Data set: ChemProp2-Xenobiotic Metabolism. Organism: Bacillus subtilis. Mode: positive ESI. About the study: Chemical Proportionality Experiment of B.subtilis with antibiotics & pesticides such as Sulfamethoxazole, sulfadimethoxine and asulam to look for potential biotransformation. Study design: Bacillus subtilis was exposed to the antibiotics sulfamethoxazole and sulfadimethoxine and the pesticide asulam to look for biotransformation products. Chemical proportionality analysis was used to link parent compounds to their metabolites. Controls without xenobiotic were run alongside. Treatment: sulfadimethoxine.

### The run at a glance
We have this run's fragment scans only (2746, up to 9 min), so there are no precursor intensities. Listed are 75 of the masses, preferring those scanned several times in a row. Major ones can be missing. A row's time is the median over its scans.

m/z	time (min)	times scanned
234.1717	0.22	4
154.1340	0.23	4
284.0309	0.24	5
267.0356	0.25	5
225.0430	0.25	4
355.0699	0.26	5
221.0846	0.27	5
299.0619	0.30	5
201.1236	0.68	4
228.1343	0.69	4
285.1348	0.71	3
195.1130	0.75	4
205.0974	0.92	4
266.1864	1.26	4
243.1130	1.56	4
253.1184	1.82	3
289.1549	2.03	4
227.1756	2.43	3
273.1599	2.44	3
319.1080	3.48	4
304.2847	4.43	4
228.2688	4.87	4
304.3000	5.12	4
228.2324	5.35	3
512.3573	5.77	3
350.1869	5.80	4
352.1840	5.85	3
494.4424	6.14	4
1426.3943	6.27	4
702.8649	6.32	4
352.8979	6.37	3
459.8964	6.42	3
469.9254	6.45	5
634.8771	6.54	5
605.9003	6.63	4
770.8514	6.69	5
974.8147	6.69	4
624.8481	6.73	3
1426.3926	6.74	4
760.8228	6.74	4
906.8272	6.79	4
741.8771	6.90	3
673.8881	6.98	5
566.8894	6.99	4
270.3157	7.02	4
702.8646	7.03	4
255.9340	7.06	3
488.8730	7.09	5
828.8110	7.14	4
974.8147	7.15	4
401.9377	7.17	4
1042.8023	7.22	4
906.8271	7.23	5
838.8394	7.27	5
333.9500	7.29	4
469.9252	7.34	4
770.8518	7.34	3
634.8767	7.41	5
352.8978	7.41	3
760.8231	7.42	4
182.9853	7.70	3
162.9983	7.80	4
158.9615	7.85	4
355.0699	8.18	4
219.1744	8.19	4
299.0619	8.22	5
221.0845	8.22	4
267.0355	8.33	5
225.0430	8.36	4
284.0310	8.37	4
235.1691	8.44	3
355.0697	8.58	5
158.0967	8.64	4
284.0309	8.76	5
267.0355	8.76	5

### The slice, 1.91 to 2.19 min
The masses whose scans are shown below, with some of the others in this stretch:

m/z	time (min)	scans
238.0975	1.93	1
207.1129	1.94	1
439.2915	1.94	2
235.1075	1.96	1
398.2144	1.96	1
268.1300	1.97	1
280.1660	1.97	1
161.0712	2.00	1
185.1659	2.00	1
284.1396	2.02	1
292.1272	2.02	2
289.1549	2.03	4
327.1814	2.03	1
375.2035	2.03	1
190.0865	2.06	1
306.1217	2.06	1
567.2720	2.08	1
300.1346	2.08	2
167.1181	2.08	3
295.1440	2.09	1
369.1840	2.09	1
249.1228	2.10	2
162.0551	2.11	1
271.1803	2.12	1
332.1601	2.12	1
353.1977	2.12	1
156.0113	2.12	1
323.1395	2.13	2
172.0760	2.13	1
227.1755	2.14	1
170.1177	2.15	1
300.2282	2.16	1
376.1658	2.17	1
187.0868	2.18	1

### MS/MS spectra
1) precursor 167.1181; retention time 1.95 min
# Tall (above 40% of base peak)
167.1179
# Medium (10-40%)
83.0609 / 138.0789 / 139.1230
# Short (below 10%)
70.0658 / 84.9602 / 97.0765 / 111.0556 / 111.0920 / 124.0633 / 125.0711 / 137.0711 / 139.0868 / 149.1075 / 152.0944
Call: Tentatively CCC(C)c1nccnc1OC (C9H14N2O, [M+H]+). Confidence 0.69. Likely class: Diazines.
Structure candidates for C9H14N2O [M+H]+, most likely first:
  CCC(C)c1nccnc1OC (69%)
  none of these (31%)
Peak assignments:
  70.0658: C4H8N+
  83.0609: C4H7N2+
  97.0765: C5H9N2+
  111.0556: C5H7N2O+
  111.0920: C6H11N2+
  125.0711: C6H9N2O+
  137.0711: C7H9N2O+
  138.0789: C7H10N2O+•
  139.0868: C7H11N2O+
  139.1230: C8H15N2+
  149.1075: C9H13N2+
  152.0944: C8H12N2O+•
  167.1179: precursor

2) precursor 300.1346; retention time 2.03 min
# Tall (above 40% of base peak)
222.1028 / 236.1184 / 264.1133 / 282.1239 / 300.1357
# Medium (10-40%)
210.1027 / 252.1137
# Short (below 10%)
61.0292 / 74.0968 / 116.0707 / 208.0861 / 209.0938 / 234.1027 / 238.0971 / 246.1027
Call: Likely formula C16H17N3O3 ([M+H]+, ion C16H18N3O3+). Confidence 0.96.
Peak assignments:
  61.0292: C2H5O2+
  74.0968: C4H12N+
  116.0707: C5H10NO2+
  210.1027: C13H12N3+
  222.1028: C14H12N3+
  234.1027: C15H12N3+
  236.1184: C15H14N3+
  238.0971: C14H12N3O+
  246.1027: C16H12N3+
  252.1137: C15H14N3O+
  264.1133: C16H14N3O+
  282.1239: C16H16N3O2+
  300.1357: precursor

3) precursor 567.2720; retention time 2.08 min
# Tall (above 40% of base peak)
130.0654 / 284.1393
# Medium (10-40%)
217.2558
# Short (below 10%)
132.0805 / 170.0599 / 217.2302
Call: Composition C32H35N6O4+; not identified further. Confidence 1.00. Likely class: Carboxylic acids and derivatives.
Peak assignments:
  130.0654: C9H8N+
  132.0805: C9H10N+
  170.0599: C11H8NO+
  284.1393: C16H18N3O2+

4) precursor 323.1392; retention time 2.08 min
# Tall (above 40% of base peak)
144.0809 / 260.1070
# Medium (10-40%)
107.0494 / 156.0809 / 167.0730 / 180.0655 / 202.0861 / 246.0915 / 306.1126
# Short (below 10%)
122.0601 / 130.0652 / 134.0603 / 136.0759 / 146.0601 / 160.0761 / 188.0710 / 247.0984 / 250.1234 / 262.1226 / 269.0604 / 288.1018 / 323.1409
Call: Likely formula C19H18N2O3 ([M+H]+, ion C19H19N2O3+). Confidence 0.87.
Peak assignments:
  107.0494: C7H7O+
  122.0601: C7H8NO+
  130.0652: C9H8N+
  134.0603: C8H8NO+
  136.0759: C8H10NO+
  144.0809: C10H10N+
  146.0601: C9H8NO+
  156.0809: C11H10N+
  160.0761: C10H10NO+
  167.0730: C12H9N+•
  180.0655: C9H10NO3+
  188.0710: C11H10NO2+
  202.0861: C12H12NO2+
  246.0915: C17H12NO+
  250.1234: C17H16NO+
  260.1070: C18H14NO+
  262.1226: C18H16NO+
  288.1018: C19H14NO2+
  306.1126: C19H16NO3+
  323.1409: precursor

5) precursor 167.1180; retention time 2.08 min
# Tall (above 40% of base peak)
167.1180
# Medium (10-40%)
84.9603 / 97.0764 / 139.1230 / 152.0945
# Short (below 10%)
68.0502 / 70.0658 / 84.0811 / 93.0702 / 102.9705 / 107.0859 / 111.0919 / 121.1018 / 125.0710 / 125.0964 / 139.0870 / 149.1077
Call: Likely formula C9H14N2O ([M+H]+, ion C9H15N2O+). Confidence 0.84.
Structure candidates for C9H14N2O [M+H]+, most likely first:
  6-ethyl-3-propan-2-yl-1H-pyrazin-2-one, CCc1cnc(C(C)C)c(=O)[nH]1 (31%)
  5,6-dimethyl-3-propan-2-yl-1H-pyrazin-2-one, Cc1nc(C(C)C)c(=O)[nH]c1C (7%)
  none of these (62%)
Peak assignments:
  68.0502: C4H6N+
  70.0658: C4H8N+
  84.0811: C5H10N+
  93.0702: C7H9+
  97.0764: C5H9N2+
  107.0859: C8H11+
  111.0919: C6H11N2+
  125.0710: C6H9N2O+
  125.0964: C8H13O+
  139.0870: C7H11N2O+
  139.1230: C8H15N2+
  149.1077: C9H13N2+
  152.0945: C8H12N2O+•
  167.1180: precursor

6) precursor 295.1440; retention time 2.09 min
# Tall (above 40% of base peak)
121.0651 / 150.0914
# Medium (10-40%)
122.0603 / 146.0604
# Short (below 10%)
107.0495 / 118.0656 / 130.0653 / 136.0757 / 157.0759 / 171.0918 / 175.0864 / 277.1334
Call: Likely formula C18H18N2O2 ([M+H]+, ion C18H19N2O2+). Confidence 0.94.
Structure candidates for C18H18N2O2 [M+H]+, most likely first:
  O=C(CNCCc1ccc(O)cc1)c1c[nH]c2ccccc12 (in silico) (22%)
  none of these (78%)
Peak assignments:
  107.0495: C7H7O+
  118.0656: C8H8N+
  121.0651: C8H9O+
  122.0603: C7H8NO+
  130.0653: C9H8N+
  136.0757: C8H10NO+
  146.0604: C9H8NO+
  150.0914: C9H12NO+
  157.0759: C10H9N2+
  171.0918: C11H11N2+
  175.0864: C10H11N2O+
  277.1334: C18H17N2O+

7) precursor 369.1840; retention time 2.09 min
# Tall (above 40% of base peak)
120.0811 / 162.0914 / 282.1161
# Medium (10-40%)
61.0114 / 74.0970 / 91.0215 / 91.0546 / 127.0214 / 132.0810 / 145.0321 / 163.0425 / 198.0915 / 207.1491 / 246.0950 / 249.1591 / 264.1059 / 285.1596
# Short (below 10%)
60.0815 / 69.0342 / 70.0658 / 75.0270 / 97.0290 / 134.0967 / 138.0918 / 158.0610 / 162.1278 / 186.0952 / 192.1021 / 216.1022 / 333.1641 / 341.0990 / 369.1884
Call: Likely formula C18H28N2O4S ([M+H]+, ion C18H29N2O4S+). Confidence 0.93. Likely class: Carboxylic acids and derivatives.
Peak assignments:
  60.0815: C3H10N+
  61.0114: C2H5S+
  69.0342: C4H5O+
  70.0658: C4H8N+
  74.0970: C4H12N+
  75.0270: C3H7S+
  91.0215: C3H7OS+
  91.0546: C7H7+
  97.0290: C5H5O2+
  120.0811: C8H10N+
  127.0214: C6H7OS+
  132.0810: C9H10N+
  134.0967: C9H12N+
  138.0918: C8H12NO+
  145.0321: C6H9O2S+
  158.0610: C10H8NO+
  162.0914: C10H12NO+
  162.1278: C11H16N+
  163.0425: C6H11O3S+
  186.0952: C9H16NOS+
  192.1021: C11H14NO2+
  198.0915: C13H12NO+
  207.1491: C12H19N2O+
  216.1022: C13H14NO2+
  264.1059: C14H18NO2S+
  282.1161: C14H20NO3S+
  285.1596: C17H21N2O2+
  333.1641: C18H25N2O2S+
  369.1884: precursor

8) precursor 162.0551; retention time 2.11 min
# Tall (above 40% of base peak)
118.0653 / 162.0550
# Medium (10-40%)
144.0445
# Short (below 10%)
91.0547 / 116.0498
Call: Level 2: Indole-3-carboxylic acid | C9H7NO2 | [M+H]+ | c1cccc2[nH]cc(C(=O)O)c12. Belongs to Organoheterocyclic compounds > Indoles and derivatives.
Peak assignments:
  91.0547: C7H7+
  116.0498: C8H6N+
  118.0653: C8H8N+
  144.0445: C9H6NO+
  162.0550: precursor

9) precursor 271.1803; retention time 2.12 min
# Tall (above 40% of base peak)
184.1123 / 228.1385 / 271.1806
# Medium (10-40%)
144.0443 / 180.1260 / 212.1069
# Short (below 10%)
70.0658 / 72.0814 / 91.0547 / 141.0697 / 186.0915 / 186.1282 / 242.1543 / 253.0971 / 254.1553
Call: Best ion formula, uncertain: C17H23N2O+. Confidence 0.88.
Peak assignments:
  70.0658: C4H8N+
  72.0814: C4H10N+
  91.0547: C7H7+
  141.0697: C11H9+
  144.0443: C9H6NO+
  180.1260: C10H16N2O+•
  184.1123: C13H14N+
  186.0915: C12H12NO+
  186.1282: C13H16N+
  212.1069: C14H14NO+
  228.1385: C15H18NO+
  242.1543: C16H20NO+
  254.1553: C17H20NO+
  271.1806: precursor

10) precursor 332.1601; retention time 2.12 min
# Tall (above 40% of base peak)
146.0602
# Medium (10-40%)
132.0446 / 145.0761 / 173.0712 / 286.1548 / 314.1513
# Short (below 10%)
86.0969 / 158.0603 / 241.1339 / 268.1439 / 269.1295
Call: Likely formula C17H21N3O4 ([M+H]+, ion C17H22N3O4+). Confidence 0.98.
Structure candidates for C17H21N3O4 [M+H]+, most likely first:
  CC(C)CC1NC(=O)C2CC3(O)c4ccccc4NC3ON2C1=O (in silico) (6%)
  CC(C)CC1NC(=O)C2(O)CC3(O)c4ccccc4NC3N2C1=O (in silico) (5%)
  none of these (89%)
Peak assignments:
  86.0969: C5H12N+
  132.0446: C8H6NO+
  145.0761: C9H9N2+
  146.0602: C9H8NO+
  158.0603: C10H8NO+
  173.0712: C10H9N2O+
  241.1339: C15H17N2O+
  269.1295: C16H17N2O2+
  286.1548: C16H20N3O2+
  314.1513: C17H20N3O3+

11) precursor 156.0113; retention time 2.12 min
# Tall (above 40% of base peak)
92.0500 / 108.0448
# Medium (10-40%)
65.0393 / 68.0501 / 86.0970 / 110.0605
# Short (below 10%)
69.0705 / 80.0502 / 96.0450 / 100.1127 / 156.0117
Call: Composition C6H6NO2S+; not identified further. Confidence 1.00. Likely class: Benzene and substituted derivatives. Possibly formed in the source.
Peak assignments:
  65.0393: C5H5+
  68.0501: C4H6N+
  80.0502: C5H6N+
  92.0500: C6H6N+
  96.0450: C5H6NO+
  108.0448: C6H6NO+
  156.0117: precursor

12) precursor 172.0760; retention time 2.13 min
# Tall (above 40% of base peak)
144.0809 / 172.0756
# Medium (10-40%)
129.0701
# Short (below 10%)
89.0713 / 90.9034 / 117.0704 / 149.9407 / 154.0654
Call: Composition C11H10NO+; not identified further. Confidence 0.99.
Peak assignments:
  117.0704: C9H9+
  129.0701: C10H9+
  144.0809: C10H10N+
  154.0654: C11H8N+
  172.0756: precursor

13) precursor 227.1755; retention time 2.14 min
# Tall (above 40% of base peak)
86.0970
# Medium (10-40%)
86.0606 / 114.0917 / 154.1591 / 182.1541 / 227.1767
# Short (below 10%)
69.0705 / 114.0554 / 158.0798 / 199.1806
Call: Composition C12H23N2O2+; not identified further. Confidence 1.00. Likely class: Carboxylic acids and derivatives.
Peak assignments:
  69.0705: C5H9+
  86.0606: C4H8NO+
  86.0970: C5H12N+
  114.0554: C5H8NO2+
  114.0917: C6H12NO+
  154.1591: C10H20N+
  182.1541: C11H20NO+
  199.1806: C11H23N2O+
  227.1767: precursor

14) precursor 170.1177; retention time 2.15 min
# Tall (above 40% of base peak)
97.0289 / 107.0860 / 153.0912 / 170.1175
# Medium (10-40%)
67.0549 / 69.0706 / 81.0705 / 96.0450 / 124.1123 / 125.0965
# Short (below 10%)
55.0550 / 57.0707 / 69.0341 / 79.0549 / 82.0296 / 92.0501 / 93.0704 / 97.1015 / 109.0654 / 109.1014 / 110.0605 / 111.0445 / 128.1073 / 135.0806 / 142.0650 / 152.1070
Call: Likely formula C9H15NO2 ([M+H]+, ion C9H16NO2+). Confidence 0.82.
Peak assignments:
  55.0550: C4H7+
  57.0707: C4H9+
  67.0549: C5H7+
  69.0341: C4H5O+
  69.0706: C5H9+
  79.0549: C6H7+
  81.0705: C6H9+
  82.0296: C4H4NO+
  92.0501: C6H6N+
  93.0704: C7H9+
  96.0450: C5H6NO+
  97.0289: C5H5O2+
  97.1015: C7H13+
  107.0860: C8H11+
  109.0654: C7H9O+
  109.1014: C8H13+
  110.0605: C6H8NO+
  111.0445: C6H7O2+
  124.1123: C8H14N+
  125.0965: C8H13O+
  128.1073: C7H14NO+
  135.0806: C9H11O+
  152.1070: C9H14NO+
  153.0912: C9H13O2+
  170.1175: precursor

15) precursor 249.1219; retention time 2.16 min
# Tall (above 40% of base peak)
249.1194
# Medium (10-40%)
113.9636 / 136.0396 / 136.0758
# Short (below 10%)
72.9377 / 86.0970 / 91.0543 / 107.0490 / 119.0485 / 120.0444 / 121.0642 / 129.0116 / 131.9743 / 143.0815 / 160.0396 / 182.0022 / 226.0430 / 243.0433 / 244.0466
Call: By mass alone: 143.0815 C6H11N2O2+, 136.0758 C8H10NO+, 120.0444 C7H6NO+, 107.0490 C7H7O+, 91.0543 C7H7+, 86.0970 C5H12N+.

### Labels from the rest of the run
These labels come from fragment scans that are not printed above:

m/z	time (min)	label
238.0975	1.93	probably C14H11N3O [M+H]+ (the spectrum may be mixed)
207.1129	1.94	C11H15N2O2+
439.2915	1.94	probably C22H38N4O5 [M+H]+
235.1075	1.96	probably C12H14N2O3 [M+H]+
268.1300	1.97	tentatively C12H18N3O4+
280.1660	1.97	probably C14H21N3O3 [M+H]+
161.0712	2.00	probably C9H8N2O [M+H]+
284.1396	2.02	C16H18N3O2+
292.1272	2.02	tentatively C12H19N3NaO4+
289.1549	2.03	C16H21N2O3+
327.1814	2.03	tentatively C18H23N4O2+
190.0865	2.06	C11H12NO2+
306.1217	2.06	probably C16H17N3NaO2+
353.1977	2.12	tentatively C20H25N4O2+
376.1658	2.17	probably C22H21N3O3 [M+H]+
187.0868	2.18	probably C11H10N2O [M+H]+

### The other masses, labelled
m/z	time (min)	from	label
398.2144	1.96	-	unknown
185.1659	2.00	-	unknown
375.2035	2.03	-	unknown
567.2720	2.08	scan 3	C32H35N6O4+
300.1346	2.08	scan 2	probably C16H17N3O3 [M+H]+
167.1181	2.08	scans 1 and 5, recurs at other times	tentatively CCC(C)c1nccnc1OC, C9H14N2O [M+H]+ (perhaps background, or a peak's tail)
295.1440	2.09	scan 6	probably C18H18N2O2 [M+H]+
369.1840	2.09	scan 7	probably C18H28N2O4S [M+H]+
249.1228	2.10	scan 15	unknown
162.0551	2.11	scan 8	putatively Indole-3-carboxylic acid, C9H7NO2 [M+H]+
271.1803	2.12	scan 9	tentatively C17H23N2O+
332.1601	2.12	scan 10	probably C17H21N3O4 [M+H]+
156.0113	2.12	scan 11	C6H6NO2S+
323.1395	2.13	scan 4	probably C19H18N2O3 [M+H]+
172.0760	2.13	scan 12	C11H10NO+
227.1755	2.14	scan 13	C12H23N2O2+
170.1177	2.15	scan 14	probably C9H15NO2 [M+H]+
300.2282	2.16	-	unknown